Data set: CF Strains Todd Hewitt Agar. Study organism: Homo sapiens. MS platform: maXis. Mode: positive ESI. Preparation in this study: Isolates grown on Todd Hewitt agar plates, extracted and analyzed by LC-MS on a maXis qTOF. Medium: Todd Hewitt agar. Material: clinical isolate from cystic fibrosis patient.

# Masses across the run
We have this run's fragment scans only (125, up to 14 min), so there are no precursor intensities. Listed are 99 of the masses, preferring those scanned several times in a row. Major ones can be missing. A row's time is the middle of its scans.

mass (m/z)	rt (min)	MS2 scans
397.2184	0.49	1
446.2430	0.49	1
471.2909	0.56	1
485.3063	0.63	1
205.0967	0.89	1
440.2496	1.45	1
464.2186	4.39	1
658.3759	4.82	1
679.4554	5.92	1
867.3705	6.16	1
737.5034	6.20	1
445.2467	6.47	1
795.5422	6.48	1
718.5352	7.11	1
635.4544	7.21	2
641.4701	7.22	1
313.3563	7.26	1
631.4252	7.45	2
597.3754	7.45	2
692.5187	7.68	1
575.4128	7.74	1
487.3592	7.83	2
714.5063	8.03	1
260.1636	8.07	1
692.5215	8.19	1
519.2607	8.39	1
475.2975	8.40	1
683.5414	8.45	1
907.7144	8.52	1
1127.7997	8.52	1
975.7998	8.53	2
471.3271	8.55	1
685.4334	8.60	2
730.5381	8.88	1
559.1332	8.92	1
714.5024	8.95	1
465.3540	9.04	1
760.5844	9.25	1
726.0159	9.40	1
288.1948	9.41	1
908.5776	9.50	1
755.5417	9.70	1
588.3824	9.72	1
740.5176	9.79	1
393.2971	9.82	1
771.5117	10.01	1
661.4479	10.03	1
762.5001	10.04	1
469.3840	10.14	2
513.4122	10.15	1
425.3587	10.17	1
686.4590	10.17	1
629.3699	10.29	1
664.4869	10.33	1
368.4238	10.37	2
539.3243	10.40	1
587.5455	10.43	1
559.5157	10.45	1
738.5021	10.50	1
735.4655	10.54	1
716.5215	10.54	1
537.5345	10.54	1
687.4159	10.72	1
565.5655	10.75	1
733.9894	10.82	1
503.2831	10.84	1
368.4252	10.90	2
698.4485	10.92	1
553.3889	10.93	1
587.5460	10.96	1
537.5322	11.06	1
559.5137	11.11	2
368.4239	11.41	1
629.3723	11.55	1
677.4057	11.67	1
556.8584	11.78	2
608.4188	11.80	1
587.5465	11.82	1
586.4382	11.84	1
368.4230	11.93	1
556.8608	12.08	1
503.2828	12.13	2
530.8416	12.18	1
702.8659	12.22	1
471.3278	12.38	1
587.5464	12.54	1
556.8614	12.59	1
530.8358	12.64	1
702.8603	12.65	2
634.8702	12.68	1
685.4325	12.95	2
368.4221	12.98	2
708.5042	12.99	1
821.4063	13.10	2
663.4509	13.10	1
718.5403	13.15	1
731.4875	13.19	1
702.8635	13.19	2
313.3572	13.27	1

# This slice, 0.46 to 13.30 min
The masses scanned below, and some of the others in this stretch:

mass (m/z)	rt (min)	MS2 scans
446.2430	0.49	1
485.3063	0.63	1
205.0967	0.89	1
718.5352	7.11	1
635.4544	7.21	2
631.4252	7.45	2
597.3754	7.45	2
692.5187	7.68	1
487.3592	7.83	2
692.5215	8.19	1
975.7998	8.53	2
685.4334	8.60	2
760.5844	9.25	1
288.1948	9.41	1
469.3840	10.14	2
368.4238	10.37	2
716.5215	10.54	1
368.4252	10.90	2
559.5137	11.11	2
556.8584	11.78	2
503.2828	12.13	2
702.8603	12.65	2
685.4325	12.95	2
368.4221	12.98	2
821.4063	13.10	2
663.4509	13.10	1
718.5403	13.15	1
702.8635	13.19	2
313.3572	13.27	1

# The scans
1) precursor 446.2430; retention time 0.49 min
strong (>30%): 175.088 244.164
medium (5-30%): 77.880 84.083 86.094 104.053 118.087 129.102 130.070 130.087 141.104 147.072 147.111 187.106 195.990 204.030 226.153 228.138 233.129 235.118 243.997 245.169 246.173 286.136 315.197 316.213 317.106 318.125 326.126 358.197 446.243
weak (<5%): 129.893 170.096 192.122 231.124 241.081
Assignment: Ion C19H36N5O5S+, likely [M+H]+ of C19H35N5O5S; structure open. Estimated probability 0.92. Likely class: Polypeptides.
Assigned peaks: 104.053: C4H10NS+ | 118.087: C5H12NO2+ | 129.102: C6H13N2O+ | 170.096: C12H12N+ | 187.106: C8H15N2O3+ | 192.122: C8H18NO4+ | 226.153: C11H20N3O2+ | 228.138: C15H18NO+ | 233.129: C13H17N2O2+ | 235.118: C11H15N4O2+ | 241.081: C10H13N2O5+ | 244.164: C11H22N3O3+ | 286.136: C16H20N3S+ | 318.125: C16H20N3O2S+ | 446.243: precursor
Chance of each structure for C19H35N5O5S [M+H]+: CSCCC(N)C(=O)NC(C)C(=O)N1CCCC1C(=O)NC(CCCCN)C(=O)O (in silico), p=0.21 | other, p=0.79

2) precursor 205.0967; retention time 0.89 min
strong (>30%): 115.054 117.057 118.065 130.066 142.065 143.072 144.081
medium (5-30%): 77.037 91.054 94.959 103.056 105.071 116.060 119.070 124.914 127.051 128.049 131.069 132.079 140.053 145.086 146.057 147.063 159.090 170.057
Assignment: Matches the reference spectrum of Tryptophan. Formula C11H12N2O2, ion [M+H]+, structure NC(Cc1c[nH]c2ccccc12)C(=O)O. (Organoheterocyclic compounds / Indoles and derivatives).
Assigned peaks: 91.054: C7H7+ | 115.054: C9H7+ (C2H6N2O2 lost) | 118.065: C8H8N+ (C3H5NO2 lost) | 128.049: C9H6N+ (C2H7NO2 lost) | 132.079: C9H10N+ (C2H3NO2 lost) | 142.065: C10H8N+ (CH5NO2 lost) | 144.081: C10H10N+ (CH3NO2 lost) | 159.090: C10H11N2+ tryptophan immonium

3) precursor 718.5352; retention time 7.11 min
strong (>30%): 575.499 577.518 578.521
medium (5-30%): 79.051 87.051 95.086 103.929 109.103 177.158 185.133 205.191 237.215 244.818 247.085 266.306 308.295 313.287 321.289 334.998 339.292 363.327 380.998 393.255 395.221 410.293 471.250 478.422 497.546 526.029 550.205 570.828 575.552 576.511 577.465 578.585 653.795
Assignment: Fragments are those of a phosphatidylethanolamine. Mass fits PE 34:1, C39H76NO8P, as [M+H]+.
Assigned peaks: 95.086: C7H11+ | 185.133: C14H17+ | 308.295: C20H38NO+ | 313.287: C23H37+ | 363.327: C24H43O2+ | 395.221: C18H36O7P+ | 478.422: C30H56NO3+ | 575.499: C37H67O4+ | 576.511: C33H71NO4P+ | 577.518: C37H69O4+ | 578.585: C38H76NO2+

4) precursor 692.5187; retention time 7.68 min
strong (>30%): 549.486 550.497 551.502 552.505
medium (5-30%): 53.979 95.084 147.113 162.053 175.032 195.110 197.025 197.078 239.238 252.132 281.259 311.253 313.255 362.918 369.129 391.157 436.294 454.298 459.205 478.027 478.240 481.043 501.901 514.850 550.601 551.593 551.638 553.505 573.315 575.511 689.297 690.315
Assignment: Lipid: PE 32:0 (C37H74NO8P, [M+H]+). Sum composition; the individual chains are not resolved.
Assigned peaks: 239.238: C16H31O+ | 549.486: C35H65O4+ | 550.497: C31H69NO4P+ | 551.502: C35H67O4+ | 575.511: C34H72O4P+

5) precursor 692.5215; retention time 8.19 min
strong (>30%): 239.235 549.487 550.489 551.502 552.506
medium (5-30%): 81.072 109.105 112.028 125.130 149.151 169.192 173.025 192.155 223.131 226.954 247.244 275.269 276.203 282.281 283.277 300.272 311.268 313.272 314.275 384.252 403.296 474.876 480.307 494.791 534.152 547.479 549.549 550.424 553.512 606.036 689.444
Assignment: Fragments are those of a phosphatidylethanolamine. Mass fits PE 32:0, C37H74NO8P, as [M+H]+. Sum composition; the individual chains are not resolved.
Assigned peaks: 223.131: C13H19O3+ | 239.235: C16H31O+ | 313.272: C19H37O3+ | 384.252: C17H39NO6P+ | 403.296: C22H44O4P+ | 480.307: C23H47NO7P+ | 549.487: C35H65O4+ | 550.424: C29H61NO6P+ | 551.502: C35H67O4+

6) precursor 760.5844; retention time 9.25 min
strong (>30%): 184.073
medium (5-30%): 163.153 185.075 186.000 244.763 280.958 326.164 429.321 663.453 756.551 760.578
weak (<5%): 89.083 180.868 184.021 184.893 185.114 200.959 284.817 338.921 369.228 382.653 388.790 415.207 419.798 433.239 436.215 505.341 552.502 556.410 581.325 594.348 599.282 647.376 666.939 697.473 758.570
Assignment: Level 3: PC 34:1 | C42H82NO8P | [M+H]+. Only the total of carbons and double bonds is known.
Assigned peaks: 184.073: C5H15NO4P+ | 760.578: precursor

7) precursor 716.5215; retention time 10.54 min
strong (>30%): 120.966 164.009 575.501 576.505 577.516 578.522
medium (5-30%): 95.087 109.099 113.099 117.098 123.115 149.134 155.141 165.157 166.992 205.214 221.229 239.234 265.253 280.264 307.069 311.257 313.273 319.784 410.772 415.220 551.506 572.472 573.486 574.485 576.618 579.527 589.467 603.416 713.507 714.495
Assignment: PE 34:2, C39H74NO8P, [M+H]+; phosphatidylethanolamine by its class-specific fragments. Only the total of carbons and double bonds is known.
Assigned peaks: 164.009: C4H7NO4P+ | 265.253: C18H33O+ | 280.264: C18H34NO+ | 311.257: C19H35O3+ | 313.273: C19H37O3+ | 415.220: C21H36O6P+ | 573.486: C37H65O4+ | 575.501: C37H67O4+ | 577.516: C37H69O4+ | 603.416: C36H60O5P+

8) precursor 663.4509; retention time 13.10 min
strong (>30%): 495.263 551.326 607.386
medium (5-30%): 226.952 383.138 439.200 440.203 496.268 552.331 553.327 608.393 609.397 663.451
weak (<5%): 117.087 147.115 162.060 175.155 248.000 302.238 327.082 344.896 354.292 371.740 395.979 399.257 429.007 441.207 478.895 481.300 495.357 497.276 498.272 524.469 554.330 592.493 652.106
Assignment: Neutral formula C42H63O4P ([M+H]+); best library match Tris(2,4-di-tert-butylphenyl)phosphate, SMILES CC(C)(C)c1ccc(OP(=O)(Oc2ccc(C(C)(C)C)cc2C(C)(C)C)Oc2ccc(C(C)(C)C)cc2C(C)(C)C)c(C(C)(C)C)c1. A positional isomer or stereoisomer could give the same spectrum. Class: Organic acids and derivatives > Organic phosphoric acids and derivatives.
Assigned peaks: 383.138: C22H24O4P+ | 439.200: C26H32O4P+ | 495.263: C30H40O4P+ | 497.276: C30H42O4P+ | 551.326: C34H48O4P+ | 663.451: precursor

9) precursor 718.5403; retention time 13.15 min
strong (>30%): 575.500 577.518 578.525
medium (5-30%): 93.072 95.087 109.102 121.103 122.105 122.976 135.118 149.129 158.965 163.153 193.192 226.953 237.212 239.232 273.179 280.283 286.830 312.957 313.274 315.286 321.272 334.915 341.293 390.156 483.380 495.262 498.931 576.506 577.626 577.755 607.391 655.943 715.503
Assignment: Level 3: PE 34:1 | C39H76NO8P | [M+H]+. Sum composition; the individual chains are not resolved.
Assigned peaks: 109.102: C8H13+ | 135.118: C10H15+ | 313.274: C19H37O3+ | 483.380: C25H56O6P+ | 575.500: C37H67O4+ | 576.506: C33H71NO4P+ | 577.518: C37H69O4+ | 578.525: C33H73NO4P+

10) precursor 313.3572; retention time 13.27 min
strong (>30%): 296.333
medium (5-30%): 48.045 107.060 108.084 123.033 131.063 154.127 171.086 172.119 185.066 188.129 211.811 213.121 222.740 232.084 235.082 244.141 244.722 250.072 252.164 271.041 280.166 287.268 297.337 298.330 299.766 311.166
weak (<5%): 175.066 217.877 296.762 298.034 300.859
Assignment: The ion is C20H45N2+. Estimated probability 0.90. Likely class: Organonitrogen compounds.
Assigned peaks: 296.333: C20H42N+ (NH3 lost)

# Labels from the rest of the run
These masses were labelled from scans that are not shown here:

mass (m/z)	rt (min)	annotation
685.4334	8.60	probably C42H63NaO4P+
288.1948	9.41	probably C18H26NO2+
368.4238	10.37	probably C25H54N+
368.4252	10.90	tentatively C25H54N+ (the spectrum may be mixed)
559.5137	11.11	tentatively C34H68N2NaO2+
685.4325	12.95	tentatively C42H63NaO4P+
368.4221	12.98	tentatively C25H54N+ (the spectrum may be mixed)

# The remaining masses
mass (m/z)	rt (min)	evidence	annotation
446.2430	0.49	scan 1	probably C19H35N5O5S [M+H]+
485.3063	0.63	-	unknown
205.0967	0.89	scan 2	putatively Tryptophan, C11H12N2O2 [M+H]+
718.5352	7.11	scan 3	PE 34:1, C39H76NO8P [M+H]+
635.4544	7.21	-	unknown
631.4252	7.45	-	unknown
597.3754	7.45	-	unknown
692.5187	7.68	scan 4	PE 32:0, C37H74NO8P [M+H]+
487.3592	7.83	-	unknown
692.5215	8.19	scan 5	PE 32:0, C37H74NO8P [M+H]+
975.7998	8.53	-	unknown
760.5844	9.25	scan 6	PC 34:1, C42H82NO8P [M+H]+
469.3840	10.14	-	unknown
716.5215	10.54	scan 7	PE 34:2, C39H74NO8P [M+H]+
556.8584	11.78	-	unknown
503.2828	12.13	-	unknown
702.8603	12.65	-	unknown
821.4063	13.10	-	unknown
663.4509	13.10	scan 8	putatively Tris(2,4-di-tert-butylphenyl)phosphate, C42H63O4P [M+H]+, usually a lab contaminant
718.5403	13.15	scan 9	PE 34:1, C39H76NO8P [M+H]+
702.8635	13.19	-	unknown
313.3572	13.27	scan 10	C20H45N2+